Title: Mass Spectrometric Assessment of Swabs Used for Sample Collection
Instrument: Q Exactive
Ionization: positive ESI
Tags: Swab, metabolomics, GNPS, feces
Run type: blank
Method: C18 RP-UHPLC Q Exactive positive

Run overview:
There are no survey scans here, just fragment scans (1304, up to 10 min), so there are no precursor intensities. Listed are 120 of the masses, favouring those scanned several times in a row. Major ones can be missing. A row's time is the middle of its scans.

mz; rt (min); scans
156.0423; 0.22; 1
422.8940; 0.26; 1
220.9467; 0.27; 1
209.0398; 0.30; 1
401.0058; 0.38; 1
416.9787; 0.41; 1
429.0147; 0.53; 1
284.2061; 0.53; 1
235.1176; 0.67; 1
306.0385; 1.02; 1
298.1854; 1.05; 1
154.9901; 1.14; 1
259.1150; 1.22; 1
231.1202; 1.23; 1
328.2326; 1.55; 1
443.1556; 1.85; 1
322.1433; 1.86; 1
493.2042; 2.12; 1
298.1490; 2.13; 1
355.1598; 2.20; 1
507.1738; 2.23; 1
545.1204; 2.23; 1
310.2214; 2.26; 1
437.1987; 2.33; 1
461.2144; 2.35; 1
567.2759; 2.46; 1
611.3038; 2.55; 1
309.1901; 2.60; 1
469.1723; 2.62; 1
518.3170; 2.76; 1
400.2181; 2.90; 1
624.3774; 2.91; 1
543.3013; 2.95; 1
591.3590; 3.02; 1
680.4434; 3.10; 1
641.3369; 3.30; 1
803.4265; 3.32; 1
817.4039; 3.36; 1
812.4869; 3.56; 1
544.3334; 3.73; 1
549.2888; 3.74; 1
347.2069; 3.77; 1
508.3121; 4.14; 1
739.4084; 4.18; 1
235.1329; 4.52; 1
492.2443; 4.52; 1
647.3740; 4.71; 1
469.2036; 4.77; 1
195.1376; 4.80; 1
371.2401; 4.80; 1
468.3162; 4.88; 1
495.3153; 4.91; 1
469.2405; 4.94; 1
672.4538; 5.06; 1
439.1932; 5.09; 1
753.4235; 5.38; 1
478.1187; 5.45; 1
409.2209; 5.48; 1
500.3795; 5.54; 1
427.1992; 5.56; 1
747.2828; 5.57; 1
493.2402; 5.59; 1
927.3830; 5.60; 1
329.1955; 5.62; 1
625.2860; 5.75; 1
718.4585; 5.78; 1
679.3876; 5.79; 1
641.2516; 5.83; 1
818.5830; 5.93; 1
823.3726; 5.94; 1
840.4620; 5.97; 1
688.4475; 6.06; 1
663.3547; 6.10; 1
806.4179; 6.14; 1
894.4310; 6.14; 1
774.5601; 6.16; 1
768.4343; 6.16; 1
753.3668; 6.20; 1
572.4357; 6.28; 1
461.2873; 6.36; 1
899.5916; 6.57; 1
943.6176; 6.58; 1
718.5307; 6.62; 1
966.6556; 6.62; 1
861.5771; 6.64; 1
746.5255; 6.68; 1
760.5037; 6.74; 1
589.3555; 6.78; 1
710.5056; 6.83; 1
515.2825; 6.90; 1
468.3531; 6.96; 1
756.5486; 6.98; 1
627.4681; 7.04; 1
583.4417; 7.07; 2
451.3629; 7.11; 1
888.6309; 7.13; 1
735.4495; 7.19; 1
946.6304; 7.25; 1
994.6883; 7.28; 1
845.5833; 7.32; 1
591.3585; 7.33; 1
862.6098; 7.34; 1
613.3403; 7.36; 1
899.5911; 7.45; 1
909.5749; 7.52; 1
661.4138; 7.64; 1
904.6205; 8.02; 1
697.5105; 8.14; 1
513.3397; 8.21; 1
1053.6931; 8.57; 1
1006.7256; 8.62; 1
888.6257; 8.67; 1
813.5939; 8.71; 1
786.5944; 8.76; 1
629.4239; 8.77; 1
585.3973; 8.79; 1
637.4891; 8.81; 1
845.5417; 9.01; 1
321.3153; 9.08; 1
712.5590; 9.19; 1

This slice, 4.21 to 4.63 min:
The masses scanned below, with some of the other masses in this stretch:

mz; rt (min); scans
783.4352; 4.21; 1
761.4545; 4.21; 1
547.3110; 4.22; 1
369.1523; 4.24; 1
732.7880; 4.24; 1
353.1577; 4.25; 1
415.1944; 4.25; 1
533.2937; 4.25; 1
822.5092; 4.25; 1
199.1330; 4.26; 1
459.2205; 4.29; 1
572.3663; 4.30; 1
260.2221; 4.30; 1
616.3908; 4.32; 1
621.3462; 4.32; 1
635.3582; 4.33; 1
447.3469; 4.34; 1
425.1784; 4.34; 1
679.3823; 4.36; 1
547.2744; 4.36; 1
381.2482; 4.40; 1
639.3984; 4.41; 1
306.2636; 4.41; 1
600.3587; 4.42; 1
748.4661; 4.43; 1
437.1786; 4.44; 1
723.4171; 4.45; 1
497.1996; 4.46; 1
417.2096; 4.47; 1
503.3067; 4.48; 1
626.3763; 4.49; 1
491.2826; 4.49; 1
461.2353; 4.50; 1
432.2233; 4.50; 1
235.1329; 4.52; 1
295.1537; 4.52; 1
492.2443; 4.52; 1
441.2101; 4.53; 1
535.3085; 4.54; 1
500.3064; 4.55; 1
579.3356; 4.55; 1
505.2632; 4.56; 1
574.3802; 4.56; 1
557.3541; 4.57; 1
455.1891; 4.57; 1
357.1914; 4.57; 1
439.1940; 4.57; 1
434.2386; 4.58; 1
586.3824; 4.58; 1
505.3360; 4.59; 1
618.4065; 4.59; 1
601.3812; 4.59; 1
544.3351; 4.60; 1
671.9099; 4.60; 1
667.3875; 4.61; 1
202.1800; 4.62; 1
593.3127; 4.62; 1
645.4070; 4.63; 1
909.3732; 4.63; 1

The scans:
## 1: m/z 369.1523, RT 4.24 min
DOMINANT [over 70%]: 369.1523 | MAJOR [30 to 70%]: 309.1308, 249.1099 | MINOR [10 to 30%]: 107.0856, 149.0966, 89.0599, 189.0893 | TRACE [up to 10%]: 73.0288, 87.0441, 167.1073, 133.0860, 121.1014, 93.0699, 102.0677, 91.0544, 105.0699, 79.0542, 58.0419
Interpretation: Ion C16H26NaO8+, likely [M+Na]+ of C16H26O8; structure open.
Peak assignments:
  m/z 73.0288 C3H5O2+
  m/z 87.0441 C4H7O2+
  m/z 89.0599 C4H9O2+
  m/z 91.0544 C7H7+
  m/z 93.0699 C7H9+
  m/z 105.0699 C8H9+
  m/z 107.0856 C8H11+
  m/z 121.1014 C9H13+
  m/z 149.0966 C10H13O+
  m/z 167.1073 C10H15O2+
  m/z 189.0893 C10H14NaO2+
  m/z 249.1099 C12H18NaO4+
  m/z 309.1308 C14H22NaO6+ loss of C2H4O2
  m/z 369.1523 C16H26NaO8+ precursor

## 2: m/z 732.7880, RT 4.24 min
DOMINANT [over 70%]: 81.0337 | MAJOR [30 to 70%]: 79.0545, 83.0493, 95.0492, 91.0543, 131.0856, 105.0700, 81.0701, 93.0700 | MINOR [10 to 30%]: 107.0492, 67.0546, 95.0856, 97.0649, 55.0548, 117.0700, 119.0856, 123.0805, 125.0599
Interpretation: Small ions: 131.0856 C10H11+, 125.0599 C7H9O2+, 123.0805 C8H11O+, 119.0856 C9H11+, 117.0700 C9H9+, 107.0492 C7H7O+, 105.0700 C8H9+, 97.0649 C6H9O+, 95.0856 C7H11+, 95.0492 C6H7O+, 93.0700 C7H9+, 91.0543 C7H7+, 83.0493 C5H7O+, 81.0701 C6H9+, 81.0337 C5H5O+, 79.0545 C6H7+, 67.0546 C5H7+, 55.0548 C4H7+. No confident formula. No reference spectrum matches.

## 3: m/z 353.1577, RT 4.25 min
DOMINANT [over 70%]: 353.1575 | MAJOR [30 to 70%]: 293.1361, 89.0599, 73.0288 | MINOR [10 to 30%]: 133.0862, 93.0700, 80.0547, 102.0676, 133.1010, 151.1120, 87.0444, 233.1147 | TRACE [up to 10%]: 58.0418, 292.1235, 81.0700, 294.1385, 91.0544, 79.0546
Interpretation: Ion C16H26NaO7+, likely [M+Na]+ of C16H26O7; structure open.
Peak assignments:
  m/z 73.0288 C3H5O2+
  m/z 79.0546 C6H7+
  m/z 81.0700 C6H9+
  m/z 87.0444 C4H7O2+
  m/z 89.0599 C4H9O2+
  m/z 91.0544 C7H7+
  m/z 93.0700 C7H9+
  m/z 151.1120 C10H15O+
  m/z 233.1147 C12H18NaO3+
  m/z 293.1361 C14H22NaO5+ loss of C2H4O2
  m/z 353.1575 C16H26NaO7+ precursor

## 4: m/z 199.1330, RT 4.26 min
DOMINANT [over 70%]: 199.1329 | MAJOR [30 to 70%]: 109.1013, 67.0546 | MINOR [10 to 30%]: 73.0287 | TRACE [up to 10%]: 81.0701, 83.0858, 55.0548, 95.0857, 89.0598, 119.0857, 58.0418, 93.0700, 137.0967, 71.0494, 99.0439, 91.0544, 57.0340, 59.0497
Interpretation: The ion is C11H19O3+.
Peak assignments:
  m/z 55.0548 C4H7+
  m/z 57.0340 C3H5O+
  m/z 59.0497 C3H7O+
  m/z 67.0546 C5H7+
  m/z 71.0494 C4H7O+
  m/z 73.0287 C3H5O2+
  m/z 81.0701 C6H9+
  m/z 83.0858 C6H11+
  m/z 91.0544 C7H7+
  m/z 93.0700 C7H9+
  m/z 95.0857 C7H11+
  m/z 99.0439 C5H7O2+
  m/z 109.1013 C8H13+ loss of C3H6O3
  m/z 119.0857 C9H11+
  m/z 137.0967 C9H13O+ loss of C2H6O2
  m/z 199.1329 C11H19O3+ precursor

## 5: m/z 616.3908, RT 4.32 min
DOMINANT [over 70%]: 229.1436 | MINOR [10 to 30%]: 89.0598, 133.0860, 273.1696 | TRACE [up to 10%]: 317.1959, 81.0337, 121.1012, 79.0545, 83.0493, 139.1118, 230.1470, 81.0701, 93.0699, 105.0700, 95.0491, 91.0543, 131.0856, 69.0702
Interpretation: Ion C28H58NO13+, likely [M+NH4]+ of C28H54O13; structure open.
Peak assignments:
  m/z 79.0545 C6H7+
  m/z 81.0337 C5H5O+
  m/z 81.0701 C6H9+
  m/z 83.0493 C5H7O+
  m/z 89.0598 C4H9O2+
  m/z 93.0699 C7H9+
  m/z 121.1012 C9H13+
  m/z 139.1118 C9H15O+
  m/z 229.1436 C12H21O4+
  m/z 273.1696 C14H25O5+
  m/z 317.1959 C16H29O6+
Ranked candidates for C28H54O13 [M+NH4]+:
  O=C(CCCCCCCCC(=O)OCCOCCOCCOCCOCCO)OCCOCCOCCOCCO (in silico): 0.09
  O=C(O)CCCCCCCCC(=O)OCCOCCOCCOCCOCCOCCOCCOCCOCCO (in silico): 0.07
  none of these: 0.84

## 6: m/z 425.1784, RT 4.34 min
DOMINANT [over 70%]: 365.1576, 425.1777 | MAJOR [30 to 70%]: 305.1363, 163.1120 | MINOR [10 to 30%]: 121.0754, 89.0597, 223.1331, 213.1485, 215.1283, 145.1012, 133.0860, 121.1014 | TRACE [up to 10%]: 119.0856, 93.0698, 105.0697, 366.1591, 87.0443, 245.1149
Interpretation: Ion C19H30NaO9+, likely [M+Na]+ of C19H30O9; structure open.
Peak assignments:
  m/z 87.0443 C4H7O2+
  m/z 89.0597 C4H9O2+
  m/z 93.0698 C7H9+
  m/z 105.0697 C8H9+
  m/z 119.0856 C9H11+
  m/z 121.1014 C9H13+
  m/z 145.1012 C11H13+
  m/z 163.1120 C11H15O+
  m/z 213.1485 C12H21O3+
  m/z 215.1283 C11H19O4+
  m/z 223.1331 C13H19O3+
  m/z 245.1149 C13H18NaO3+
  m/z 305.1363 C15H22NaO5+
  m/z 365.1576 C17H26NaO7+ loss of C2H4O2
  m/z 425.1777 C19H30NaO9+ precursor

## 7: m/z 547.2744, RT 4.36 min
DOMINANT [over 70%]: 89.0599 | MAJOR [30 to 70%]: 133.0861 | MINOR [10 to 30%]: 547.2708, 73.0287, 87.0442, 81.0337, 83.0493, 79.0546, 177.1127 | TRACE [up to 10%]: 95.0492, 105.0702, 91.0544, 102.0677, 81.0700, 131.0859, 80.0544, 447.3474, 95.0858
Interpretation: Formula candidates: C26H43O12+, score 0.83. If right, neutral C26H42O12, [M+H]+. If C26H43O12+: assigned product ions: 131.0859 C10H11+, 105.0702 C8H9+, 95.0858 C7H11+, 95.0492 C6H7O+, 91.0544 C7H7+, 89.0599 C4H9O2+, 87.0442 C4H7O2+, 83.0493 C5H7O+, 81.0700 C6H9+, 81.0337 C5H5O+, 79.0546 C6H7+, 73.0287 C3H5O2+. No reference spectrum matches.

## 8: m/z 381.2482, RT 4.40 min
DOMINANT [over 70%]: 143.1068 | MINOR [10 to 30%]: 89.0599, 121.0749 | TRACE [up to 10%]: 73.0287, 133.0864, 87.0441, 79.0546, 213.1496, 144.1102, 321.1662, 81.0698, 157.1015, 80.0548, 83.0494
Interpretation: Ion C18H37O8+, likely [M+H]+ of C18H36O8; structure open.
Peak assignments:
  m/z 73.0287 C3H5O2+
  m/z 89.0599 C4H9O2+
  m/z 143.1068 C8H15O2+

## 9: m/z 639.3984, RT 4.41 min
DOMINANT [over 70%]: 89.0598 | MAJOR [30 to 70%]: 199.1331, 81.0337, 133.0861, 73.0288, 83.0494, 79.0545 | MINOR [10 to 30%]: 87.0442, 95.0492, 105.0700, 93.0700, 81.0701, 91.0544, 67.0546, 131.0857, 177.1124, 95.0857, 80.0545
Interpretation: Small ions: 131.0857 C10H11+, 105.0700 C8H9+, 95.0857 C7H11+, 95.0492 C6H7O+, 93.0700 C7H9+, 91.0544 C7H7+, 89.0598 C4H9O2+, 87.0442 C4H7O2+, 83.0494 C5H7O+, 81.0701 C6H9+, 81.0337 C5H5O+, 79.0545 C6H7+, 73.0288 C3H5O2+, 67.0546 C5H7+. No confident formula. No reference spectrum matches.

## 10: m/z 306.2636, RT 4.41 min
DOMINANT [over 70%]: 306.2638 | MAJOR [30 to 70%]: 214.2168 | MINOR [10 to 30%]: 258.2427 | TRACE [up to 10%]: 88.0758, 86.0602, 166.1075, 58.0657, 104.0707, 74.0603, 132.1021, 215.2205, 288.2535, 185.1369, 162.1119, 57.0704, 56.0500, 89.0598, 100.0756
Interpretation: Ion formula probably C16H36NO4+.
Peak assignments:
  m/z 56.0500 C3H6N+
  m/z 57.0704 C4H9+
  m/z 58.0657 C3H8N+
  m/z 74.0603 C3H8NO+
  m/z 86.0602 C4H8NO+
  m/z 88.0758 C4H10NO+
  m/z 104.0707 C4H10NO2+
  m/z 132.1021 C6H14NO2+
  m/z 162.1119 C7H16NO3+
  m/z 166.1075 C6H16NO4+
  m/z 214.2168 C13H28NO+ loss of C3H8O3
  m/z 258.2427 C15H32NO2+ loss of CH4O2
  m/z 288.2535 C16H34NO3+ loss of H2O
  m/z 306.2638 C16H36NO4+ precursor

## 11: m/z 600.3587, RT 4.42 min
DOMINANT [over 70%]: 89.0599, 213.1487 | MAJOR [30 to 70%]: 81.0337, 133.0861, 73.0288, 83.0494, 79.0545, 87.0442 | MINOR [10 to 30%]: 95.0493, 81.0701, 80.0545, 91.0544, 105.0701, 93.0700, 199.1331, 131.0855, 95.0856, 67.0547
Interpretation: Formula candidates: C27H54NO13+, score 0.67. If right, neutral C27H50O13, [M+NH4]+. If C27H54NO13+: fragment formulas: 213.1487 C12H21O3+, 199.1331 C11H19O3+, 131.0855 C10H11+, 105.0701 C8H9+, 95.0856 C7H11+, 95.0493 C6H7O+, 93.0700 C7H9+, 91.0544 C7H7+, 89.0599 C4H9O2+, 87.0442 C4H7O2+, 83.0494 C5H7O+, 81.0701 C6H9+, 81.0337 C5H5O+, 79.0545 C6H7+, 73.0288 C3H5O2+, 67.0547 C5H7+. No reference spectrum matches.

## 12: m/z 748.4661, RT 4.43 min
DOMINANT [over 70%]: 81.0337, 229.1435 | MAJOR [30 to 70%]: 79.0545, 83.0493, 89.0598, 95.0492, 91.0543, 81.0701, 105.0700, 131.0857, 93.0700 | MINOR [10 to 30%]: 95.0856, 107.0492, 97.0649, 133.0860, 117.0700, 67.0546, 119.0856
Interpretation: Small ions: 131.0857 C10H11+, 119.0856 C9H11+, 117.0700 C9H9+, 107.0492 C7H7O+, 105.0700 C8H9+, 97.0649 C6H9O+, 95.0856 C7H11+, 95.0492 C6H7O+, 93.0700 C7H9+, 91.0543 C7H7+, 89.0598 C4H9O2+, 83.0493 C5H7O+, 81.0701 C6H9+, 81.0337 C5H5O+, 79.0545 C6H7+, 67.0546 C5H7+. Formula candidates: C41H66NO11+, score 0.11. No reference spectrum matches.

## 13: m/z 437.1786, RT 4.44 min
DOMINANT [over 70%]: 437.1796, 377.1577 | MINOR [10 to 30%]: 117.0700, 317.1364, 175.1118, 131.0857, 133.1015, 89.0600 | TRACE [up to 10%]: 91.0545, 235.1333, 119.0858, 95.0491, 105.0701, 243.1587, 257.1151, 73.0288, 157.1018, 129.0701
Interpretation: Ion C20H30NaO9+, likely [M+Na]+ of C20H30O9; structure open. Class: Carboxylic acids and derivatives.
Peak assignments:
  m/z 73.0288 C3H5O2+
  m/z 89.0600 C4H9O2+
  m/z 91.0545 C7H7+
  m/z 95.0491 C6H7O+
  m/z 105.0701 C8H9+
  m/z 117.0700 C9H9+
  m/z 119.0858 C9H11+
  m/z 129.0701 C10H9+
  m/z 131.0857 C10H11+
  m/z 157.1018 C12H13+
  m/z 175.1118 C12H15O+
  m/z 235.1333 C14H19O3+
  m/z 243.1587 C13H23O4+
  m/z 257.1151 C14H18NaO3+
  m/z 317.1364 C16H22NaO5+
  m/z 377.1577 C18H26NaO7+ loss of C2H4O2
  m/z 437.1796 C20H30NaO9+ precursor

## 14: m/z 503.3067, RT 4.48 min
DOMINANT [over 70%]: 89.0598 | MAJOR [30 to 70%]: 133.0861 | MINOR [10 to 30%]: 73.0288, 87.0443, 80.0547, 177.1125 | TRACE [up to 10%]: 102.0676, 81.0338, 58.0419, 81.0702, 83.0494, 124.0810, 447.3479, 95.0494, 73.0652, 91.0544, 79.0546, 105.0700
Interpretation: Level 3: C22H46O12 | [M+H]+ | undecaethylene glycol or isomer | C(COCCOCCOCCOCCO)OCCOCCOCCOCCOCCOCCO. Compound class: Organic oxygen compounds / Organooxygen compounds.
Peak assignments:
  m/z 87.0443 C4H7O2+
  m/z 89.0598 C4H9O2+

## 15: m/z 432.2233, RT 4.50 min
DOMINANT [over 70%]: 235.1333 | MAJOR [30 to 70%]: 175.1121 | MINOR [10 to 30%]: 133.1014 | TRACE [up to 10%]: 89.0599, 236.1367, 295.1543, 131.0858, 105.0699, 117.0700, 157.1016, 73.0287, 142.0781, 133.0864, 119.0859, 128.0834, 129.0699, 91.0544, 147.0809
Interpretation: Comes out with scan 13, and together they fit one molecule, C20H30O9, as [M+Na]+ there and [M+NH4]+ here. The ion is then C20H34NO9+.
Peak assignments:
  m/z 73.0287 C3H5O2+
  m/z 89.0599 C4H9O2+
  m/z 105.0699 C8H9+
  m/z 117.0700 C9H9+
  m/z 131.0858 C10H11+
  m/z 157.1016 C12H13+
  m/z 175.1121 C12H15O+
  m/z 235.1333 C14H19O3+
  m/z 295.1543 C16H23O5+

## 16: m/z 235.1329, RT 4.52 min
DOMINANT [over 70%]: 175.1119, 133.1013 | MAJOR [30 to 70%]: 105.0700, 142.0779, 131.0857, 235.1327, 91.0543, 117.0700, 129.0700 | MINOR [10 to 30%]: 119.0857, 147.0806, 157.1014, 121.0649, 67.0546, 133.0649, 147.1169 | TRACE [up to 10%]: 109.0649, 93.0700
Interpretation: The ion is C14H19O3+.
Peak assignments:
  m/z 67.0546 C5H7+
  m/z 91.0543 C7H7+
  m/z 93.0700 C7H9+
  m/z 105.0700 C8H9+
  m/z 109.0649 C7H9O+
  m/z 117.0700 C9H9+
  m/z 119.0857 C9H11+
  m/z 121.0649 C8H9O+
  m/z 129.0700 C10H9+
  m/z 131.0857 C10H11+
  m/z 133.0649 C9H9O+
  m/z 142.0779 C11H10+•
  m/z 147.0806 C10H11O+ loss of C4H8O2
  m/z 147.1169 C11H15+ loss of C3H4O3
  m/z 157.1014 C12H13+ loss of C2H6O3
  m/z 175.1119 C12H15O+ loss of C2H4O2
  m/z 235.1327 C14H19O3+ precursor

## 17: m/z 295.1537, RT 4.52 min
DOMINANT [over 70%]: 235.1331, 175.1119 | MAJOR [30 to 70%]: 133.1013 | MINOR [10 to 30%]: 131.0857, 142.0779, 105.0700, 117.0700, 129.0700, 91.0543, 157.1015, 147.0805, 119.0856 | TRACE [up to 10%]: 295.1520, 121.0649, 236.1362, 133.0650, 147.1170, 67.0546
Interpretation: Ion C16H23O5+, likely [M+H]+ of C16H22O5; structure open.
Peak assignments:
  m/z 67.0546 C5H7+
  m/z 91.0543 C7H7+
  m/z 105.0700 C8H9+
  m/z 117.0700 C9H9+
  m/z 119.0856 C9H11+
  m/z 121.0649 C8H9O+
  m/z 129.0700 C10H9+
  m/z 131.0857 C10H11+
  m/z 133.0650 C9H9O+
  m/z 142.0779 C11H10+•
  m/z 147.0805 C10H11O+
  m/z 147.1170 C11H15+
  m/z 157.1015 C12H13+
  m/z 175.1119 C12H15O+
  m/z 235.1331 C14H19O3+ loss of C2H4O2
  m/z 295.1520 C16H23O5+ precursor

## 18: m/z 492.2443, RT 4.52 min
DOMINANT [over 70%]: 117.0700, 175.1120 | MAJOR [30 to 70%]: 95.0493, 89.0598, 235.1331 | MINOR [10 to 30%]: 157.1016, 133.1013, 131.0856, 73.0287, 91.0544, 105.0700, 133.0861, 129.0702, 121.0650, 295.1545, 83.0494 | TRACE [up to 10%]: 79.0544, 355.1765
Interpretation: Ion C22H38NO11+, likely [M+NH4]+ of C22H34O11; structure open.
Peak assignments:
  m/z 73.0287 C3H5O2+
  m/z 79.0544 C6H7+
  m/z 83.0494 C5H7O+
  m/z 89.0598 C4H9O2+
  m/z 91.0544 C7H7+
  m/z 95.0493 C6H7O+
  m/z 105.0700 C8H9+
  m/z 117.0700 C9H9+
  m/z 121.0650 C8H9O+
  m/z 129.0702 C10H9+
  m/z 131.0856 C10H11+
  m/z 157.1016 C12H13+
  m/z 175.1120 C12H15O+
  m/z 235.1331 C14H19O3+
  m/z 295.1545 C16H23O5+
  m/z 355.1765 C18H27O7+

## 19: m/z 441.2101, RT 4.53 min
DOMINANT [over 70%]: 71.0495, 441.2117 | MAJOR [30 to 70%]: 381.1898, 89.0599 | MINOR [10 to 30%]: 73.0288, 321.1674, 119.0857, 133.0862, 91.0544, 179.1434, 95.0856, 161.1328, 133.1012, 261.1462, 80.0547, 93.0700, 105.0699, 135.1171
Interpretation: Ion C20H34NaO9+, likely [M+Na]+ of C20H34O9; structure open.
Peak assignments:
  m/z 71.0495 C4H7O+
  m/z 73.0288 C3H5O2+
  m/z 89.0599 C4H9O2+
  m/z 91.0544 C7H7+
  m/z 93.0700 C7H9+
  m/z 95.0856 C7H11+
  m/z 105.0699 C8H9+
  m/z 119.0857 C9H11+
  m/z 135.1171 C10H15+
  m/z 161.1328 C12H17+
  m/z 179.1434 C12H19O+
  m/z 261.1462 C14H22NaO3+
  m/z 321.1674 C16H26NaO5+
  m/z 381.1898 C18H30NaO7+ loss of C2H4O2
  m/z 441.2117 C20H34NaO9+ precursor

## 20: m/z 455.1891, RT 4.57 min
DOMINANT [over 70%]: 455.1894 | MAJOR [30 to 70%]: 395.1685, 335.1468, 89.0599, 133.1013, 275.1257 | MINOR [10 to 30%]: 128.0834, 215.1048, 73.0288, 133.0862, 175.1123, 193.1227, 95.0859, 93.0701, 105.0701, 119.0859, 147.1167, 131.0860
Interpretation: Ion C20H32NaO10+, likely [M+Na]+ of C20H32O10; structure open.
Peak assignments:
  m/z 73.0288 C3H5O2+
  m/z 89.0599 C4H9O2+
  m/z 93.0701 C7H9+
  m/z 95.0859 C7H11+
  m/z 105.0701 C8H9+
  m/z 119.0859 C9H11+
  m/z 131.0860 C10H11+
  m/z 147.1167 C11H15+
  m/z 175.1123 C12H15O+
  m/z 193.1227 C12H17O2+
  m/z 215.1048 C12H16NaO2+
  m/z 275.1257 C14H20NaO4+
  m/z 335.1468 C16H24NaO6+
  m/z 395.1685 C18H28NaO8+ loss of C2H4O2
  m/z 455.1894 C20H32NaO10+ precursor
Ranked candidates for C20H32O10 [M+Na]+:
  5,6,7,8-tetraacetyloxydodecanoic acid, CCCCC(OC(C)=O)C(OC(C)=O)C(OC(C)=O)C(CCCC(=O)O)OC(C)=O: 0.20
  none of these: 0.80

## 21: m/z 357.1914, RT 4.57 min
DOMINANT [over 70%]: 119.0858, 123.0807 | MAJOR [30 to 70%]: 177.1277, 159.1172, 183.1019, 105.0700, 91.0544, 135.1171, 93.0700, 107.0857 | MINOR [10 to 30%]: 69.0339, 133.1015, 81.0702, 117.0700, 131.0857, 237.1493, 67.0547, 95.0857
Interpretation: The ion is C18H29O7+.
Peak assignments:
  m/z 67.0547 C5H7+
  m/z 69.0339 C4H5O+
  m/z 81.0702 C6H9+
  m/z 91.0544 C7H7+
  m/z 93.0700 C7H9+
  m/z 95.0857 C7H11+
  m/z 105.0700 C8H9+
  m/z 107.0857 C8H11+
  m/z 117.0700 C9H9+
  m/z 119.0858 C9H11+
  m/z 123.0807 C8H11O+
  m/z 131.0857 C10H11+
  m/z 135.1171 C10H15+
  m/z 159.1172 C12H15+
  m/z 177.1277 C12H17O+
  m/z 183.1019 C10H15O3+
  m/z 237.1493 C14H21O3+

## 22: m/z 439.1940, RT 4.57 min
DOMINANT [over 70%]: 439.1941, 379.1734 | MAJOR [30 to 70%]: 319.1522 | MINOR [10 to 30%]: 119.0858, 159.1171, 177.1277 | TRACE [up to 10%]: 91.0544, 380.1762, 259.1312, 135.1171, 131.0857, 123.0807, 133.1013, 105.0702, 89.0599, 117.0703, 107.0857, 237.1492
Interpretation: Ion C20H32NaO9+, likely [M+Na]+ of C20H32O9; structure open. Class: Carboxylic acids and derivatives.
Peak assignments:
  m/z 89.0599 C4H9O2+
  m/z 91.0544 C7H7+
  m/z 105.0702 C8H9+
  m/z 107.0857 C8H11+
  m/z 117.0703 C9H9+
  m/z 119.0858 C9H11+
  m/z 123.0807 C8H11O+
  m/z 131.0857 C10H11+
  m/z 135.1171 C10H15+
  m/z 159.1171 C12H15+
  m/z 177.1277 C12H17O+
  m/z 237.1492 C14H21O3+
  m/z 259.1312 C14H20NaO3+
  m/z 319.1522 C16H24NaO5+
  m/z 379.1734 C18H28NaO7+ loss of C2H4O2
  m/z 439.1941 C20H32NaO9+ precursor

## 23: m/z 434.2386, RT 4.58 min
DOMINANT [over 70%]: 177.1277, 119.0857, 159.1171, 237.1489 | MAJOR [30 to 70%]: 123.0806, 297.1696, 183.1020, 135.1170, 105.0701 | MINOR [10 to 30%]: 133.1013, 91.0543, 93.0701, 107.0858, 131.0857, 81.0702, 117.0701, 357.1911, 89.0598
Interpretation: Appears at about the same time as scan 22, and the two masses fit one molecule, C20H32O9, as [M+Na]+ there and [M+NH4]+ here. So this ion is probably C20H36NO9+.
Peak assignments:
  m/z 81.0702 C6H9+
  m/z 89.0598 C4H9O2+
  m/z 91.0543 C7H7+
  m/z 93.0701 C7H9+
  m/z 105.0701 C8H9+
  m/z 107.0858 C8H11+
  m/z 117.0701 C9H9+
  m/z 119.0857 C9H11+
  m/z 123.0806 C8H11O+
  m/z 131.0857 C10H11+
  m/z 135.1170 C10H15+
  m/z 159.1171 C12H15+
  m/z 177.1277 C12H17O+
  m/z 183.1020 C10H15O3+
  m/z 237.1489 C14H21O3+
  m/z 297.1696 C16H25O5+
  m/z 357.1911 C18H29O7+ loss of C2H7NO2

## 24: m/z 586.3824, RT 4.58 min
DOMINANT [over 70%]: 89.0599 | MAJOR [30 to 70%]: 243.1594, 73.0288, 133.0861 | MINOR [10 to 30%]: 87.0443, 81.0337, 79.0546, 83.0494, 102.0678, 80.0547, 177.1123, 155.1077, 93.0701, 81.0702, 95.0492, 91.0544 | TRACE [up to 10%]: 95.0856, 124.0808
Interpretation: Small ions: 95.0856 C7H11+, 95.0492 C6H7O+, 93.0701 C7H9+, 91.0544 C7H7+, 89.0599 C4H9O2+, 87.0443 C4H7O2+, 83.0494 C5H7O+, 81.0702 C6H9+, 81.0337 C5H5O+, 79.0546 C6H7+, 73.0288 C3H5O2+. No confident formula. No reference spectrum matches.

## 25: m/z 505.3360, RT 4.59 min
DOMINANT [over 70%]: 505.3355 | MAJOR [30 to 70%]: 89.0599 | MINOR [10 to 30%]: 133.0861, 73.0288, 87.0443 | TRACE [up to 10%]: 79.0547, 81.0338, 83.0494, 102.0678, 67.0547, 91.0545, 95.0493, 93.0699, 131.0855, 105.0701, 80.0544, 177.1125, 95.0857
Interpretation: Ion formula probably C24H50NaO9+. Another ion of the same compound would help confirm this.
Peak assignments:
  m/z 67.0547 C5H7+
  m/z 73.0288 C3H5O2+
  m/z 79.0547 C6H7+
  m/z 81.0338 C5H5O+
  m/z 83.0494 C5H7O+
  m/z 87.0443 C4H7O2+
  m/z 89.0599 C4H9O2+
  m/z 91.0545 C7H7+
  m/z 93.0699 C7H9+
  m/z 95.0493 C6H7O+
  m/z 95.0857 C7H11+
  m/z 105.0701 C8H9+
  m/z 131.0855 C10H11+
  m/z 505.3355 C24H50NaO9+ precursor

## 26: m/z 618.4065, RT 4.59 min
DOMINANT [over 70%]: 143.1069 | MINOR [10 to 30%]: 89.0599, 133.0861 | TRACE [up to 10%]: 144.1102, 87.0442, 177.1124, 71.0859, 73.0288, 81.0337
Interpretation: [M+NH4]+ of C28H56O13, probably CCCCCC(=O)OCCOCCOCCOCCOCCOCCOCCOCCOCCOCCOCCO.
Peak assignments:
  m/z 89.0599 C4H9O2+ (*CCOCCO)
  m/z 143.1069 C8H15O2+ (*CCOC(=O)CCCCC)
Ranked candidates for C28H56O13 [M+NH4]+:
  CCCCCC(=O)OCCOCCOCCOCCOCCOCCOCCOCCOCCOCCOCCO: 0.72
  CCC(C)(C)C(=O)OCCOCCOCCOCCOCCOCCOCCOCCOCCOCCOCCO: 0.03
  none of these: 0.25

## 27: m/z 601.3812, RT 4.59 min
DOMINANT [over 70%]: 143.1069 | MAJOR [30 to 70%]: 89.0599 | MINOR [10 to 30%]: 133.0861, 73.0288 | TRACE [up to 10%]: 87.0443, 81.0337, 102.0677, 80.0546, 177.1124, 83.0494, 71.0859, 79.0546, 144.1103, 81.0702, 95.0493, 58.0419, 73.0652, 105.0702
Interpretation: Comes out with scan 26, and together they fit one molecule, C28H56O13, as [M+NH4]+ there and [M+H]+ here. So this ion is probably C28H57O13+.
Peak assignments:
  m/z 71.0859 C5H11+
  m/z 73.0288 C3H5O2+
  m/z 81.0337 C5H5O+
  m/z 83.0494 C5H7O+
  m/z 87.0443 C4H7O2+
  m/z 89.0599 C4H9O2+
  m/z 143.1069 C8H15O2+

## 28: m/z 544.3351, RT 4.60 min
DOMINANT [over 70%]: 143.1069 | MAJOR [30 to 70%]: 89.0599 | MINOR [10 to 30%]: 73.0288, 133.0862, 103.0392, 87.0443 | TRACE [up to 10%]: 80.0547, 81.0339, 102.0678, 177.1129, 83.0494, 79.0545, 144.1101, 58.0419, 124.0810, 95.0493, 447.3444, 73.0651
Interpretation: Tentatively CCCCCC(=O)OCCOCCOCCOCCOCCOCCOCCOCCOCC(=O)O or a related isomer (C24H46O12, [M+NH4]+). Class: Carboxylic acids and derivatives.
Peak assignments:
  m/z 73.0288 C3H5O2+
  m/z 79.0545 C6H7+
  m/z 81.0339 C5H5O+
  m/z 83.0494 C5H7O+
  m/z 87.0443 C4H7O2+
  m/z 89.0599 C4H9O2+
  m/z 103.0392 C4H7O3+
  m/z 143.1069 C8H15O2+
Ranked candidates for C24H46O12 [M+NH4]+:
  CCCCCC(=O)OCCOCCOCCOCCOCCOCCOCCOCCOCC(=O)O: 0.36
  none of these: 0.64

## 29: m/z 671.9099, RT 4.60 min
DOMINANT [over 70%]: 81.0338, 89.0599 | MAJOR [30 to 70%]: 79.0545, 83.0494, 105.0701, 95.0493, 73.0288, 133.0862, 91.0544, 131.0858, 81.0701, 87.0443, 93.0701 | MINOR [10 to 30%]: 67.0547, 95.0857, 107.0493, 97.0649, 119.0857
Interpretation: Small ions: 131.0858 C10H11+, 119.0857 C9H11+, 107.0493 C7H7O+, 105.0701 C8H9+, 97.0649 C6H9O+, 95.0857 C7H11+, 95.0493 C6H7O+, 93.0701 C7H9+, 91.0544 C7H7+, 89.0599 C4H9O2+, 87.0443 C4H7O2+, 83.0494 C5H7O+, 81.0701 C6H9+, 81.0338 C5H5O+, 79.0545 C6H7+, 73.0288 C3H5O2+, 67.0547 C5H7+. No confident formula. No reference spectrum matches.

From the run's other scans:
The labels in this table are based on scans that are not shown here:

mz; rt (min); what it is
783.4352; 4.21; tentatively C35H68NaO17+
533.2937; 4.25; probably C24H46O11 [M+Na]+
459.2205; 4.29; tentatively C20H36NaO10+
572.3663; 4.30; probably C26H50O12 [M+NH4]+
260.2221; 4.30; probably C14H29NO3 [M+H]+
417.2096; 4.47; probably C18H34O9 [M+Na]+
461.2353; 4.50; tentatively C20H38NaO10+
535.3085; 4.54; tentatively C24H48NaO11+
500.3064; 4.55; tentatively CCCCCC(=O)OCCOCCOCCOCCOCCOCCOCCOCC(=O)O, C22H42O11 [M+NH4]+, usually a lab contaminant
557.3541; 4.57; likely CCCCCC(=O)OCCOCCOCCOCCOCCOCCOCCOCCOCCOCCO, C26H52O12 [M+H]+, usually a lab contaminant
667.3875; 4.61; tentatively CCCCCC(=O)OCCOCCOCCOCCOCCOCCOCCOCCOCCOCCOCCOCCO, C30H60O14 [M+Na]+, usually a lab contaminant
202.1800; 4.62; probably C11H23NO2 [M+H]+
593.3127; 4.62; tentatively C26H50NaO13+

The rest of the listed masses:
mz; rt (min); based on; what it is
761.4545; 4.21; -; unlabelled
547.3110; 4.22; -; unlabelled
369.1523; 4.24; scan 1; probably C16H26O8 [M+Na]+
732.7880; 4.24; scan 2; unlabelled
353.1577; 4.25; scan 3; probably C16H26O7 [M+Na]+
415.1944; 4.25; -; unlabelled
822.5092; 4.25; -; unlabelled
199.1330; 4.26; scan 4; C11H19O3+
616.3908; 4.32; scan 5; probably C28H54O13 [M+NH4]+
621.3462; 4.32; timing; probably [M+Na]+ of the molecule that gives 616.3908 (C28H54O13)
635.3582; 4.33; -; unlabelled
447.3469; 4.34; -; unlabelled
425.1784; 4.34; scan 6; probably C19H30O9 [M+Na]+
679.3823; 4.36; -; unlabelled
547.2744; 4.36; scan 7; unlabelled
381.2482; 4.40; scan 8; probably C18H36O8 [M+H]+
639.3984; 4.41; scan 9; unlabelled
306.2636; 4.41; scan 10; tentatively C16H36NO4+
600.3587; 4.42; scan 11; unlabelled
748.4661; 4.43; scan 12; unlabelled
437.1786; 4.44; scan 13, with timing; probably [M+Na]+ of the molecule that gives 432.2233 (C20H30O9)
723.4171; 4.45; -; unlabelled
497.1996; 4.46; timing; probably [M+Na]+ of the molecule that gives 492.2443 (C22H34O11)
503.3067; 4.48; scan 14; tentatively undecaethylene glycol or an isomer, C22H46O12 [M+H]+, usually a lab contaminant
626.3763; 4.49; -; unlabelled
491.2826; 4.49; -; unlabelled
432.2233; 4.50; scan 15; probably C20H30O9 [M+NH4]+
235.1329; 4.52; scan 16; C14H19O3+
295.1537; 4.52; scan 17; probably C16H22O5 [M+H]+
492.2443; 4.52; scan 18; probably C22H34O11 [M+NH4]+
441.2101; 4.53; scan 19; probably C20H34O9 [M+Na]+
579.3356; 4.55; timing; probably [M+Na]+ of the molecule that gives 557.3541 (likely CCCCCC(=O)OCCOCCOCCOCCOCCOCCOCCOCCOCCOCCO), usually a lab contaminant
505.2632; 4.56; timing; probably [M+Na]+ of the molecule that gives 500.3064 (tentatively CCCCCC(=O)OCCOCCOCCOCCOCCOCCOCCOCC(=O)O), usually a lab contaminant
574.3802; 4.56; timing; probably [M+NH4]+ of the molecule that gives 557.3541 (likely CCCCCC(=O)OCCOCCOCCOCCOCCOCCOCCOCCOCCOCCO), usually a lab contaminant
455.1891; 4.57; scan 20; probably C20H32O10 [M+Na]+
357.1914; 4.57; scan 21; C18H29O7+
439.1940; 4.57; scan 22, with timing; probably [M+Na]+ of the molecule that gives 434.2386 (C20H32O9)
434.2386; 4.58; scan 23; probably C20H32O9 [M+NH4]+
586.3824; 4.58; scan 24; unlabelled
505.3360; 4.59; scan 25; tentatively C24H50NaO9+
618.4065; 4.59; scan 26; likely CCCCCC(=O)OCCOCCOCCOCCOCCOCCOCCOCCOCCOCCOCCO, C28H56O13 [M+NH4]+, usually a lab contaminant
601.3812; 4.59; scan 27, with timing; probably [M+H]+ of the molecule that gives 618.4065 (likely CCCCCC(=O)OCCOCCOCCOCCOCCOCCOCCOCCOCCOCCOCCO), usually a lab contaminant
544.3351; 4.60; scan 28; tentatively CCCCCC(=O)OCCOCCOCCOCCOCCOCCOCCOCCOCC(=O)O or an isomer, C24H46O12 [M+NH4]+, usually a lab contaminant
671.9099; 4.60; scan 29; unlabelled
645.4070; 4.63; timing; probably [M+H]+ of the molecule that gives 667.3875 (C30H60O14), usually a lab contaminant
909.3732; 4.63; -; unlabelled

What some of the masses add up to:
- At 4.32 min, 2 masses probably come from one molecule, C28H54O13: 616.3908 [M+NH4]+ and 621.3462 [M+Na]+.
- At 4.50 min, 2 masses probably come from one molecule, C20H30O9: 432.2233 [M+NH4]+ and 437.1786 [M+Na]+.
- At 4.52 min, 2 masses probably come from one molecule, C22H34O11: 492.2443 [M+NH4]+ and 497.1996 [M+Na]+.
- At 4.55 min, 2 masses probably come from one molecule, tentatively CCCCCC(=O)OCCOCCOCCOCCOCCOCCOCCOCC(=O)O (C22H42O11), usually a lab contaminant: 500.3064 [M+NH4]+ and 505.2632 [M+Na]+.
- At 4.57 min, 3 masses probably come from one molecule, likely CCCCCC(=O)OCCOCCOCCOCCOCCOCCOCCOCCOCCOCCO (C26H52O12), usually a lab contaminant: 557.3541 [M+H]+, 579.3356 [M+Na]+ and 574.3802 [M+NH4]+.
- At 4.58 min, 2 masses probably come from one molecule, C20H32O9: 434.2386 [M+NH4]+ and 439.1940 [M+Na]+.
- At 4.59 min, 2 masses probably come from one molecule, likely CCCCCC(=O)OCCOCCOCCOCCOCCOCCOCCOCCOCCOCCOCCO (C28H56O13), usually a lab contaminant: 618.4065 [M+NH4]+ and 601.3812 [M+H]+.
- At 4.61 min, 2 masses probably come from one molecule, tentatively CCCCCC(=O)OCCOCCOCCOCCOCCOCCOCCOCCOCCOCCOCCOCCO (C30H60O14), usually a lab contaminant: 667.3875 [M+Na]+ and 645.4070 [M+H]+.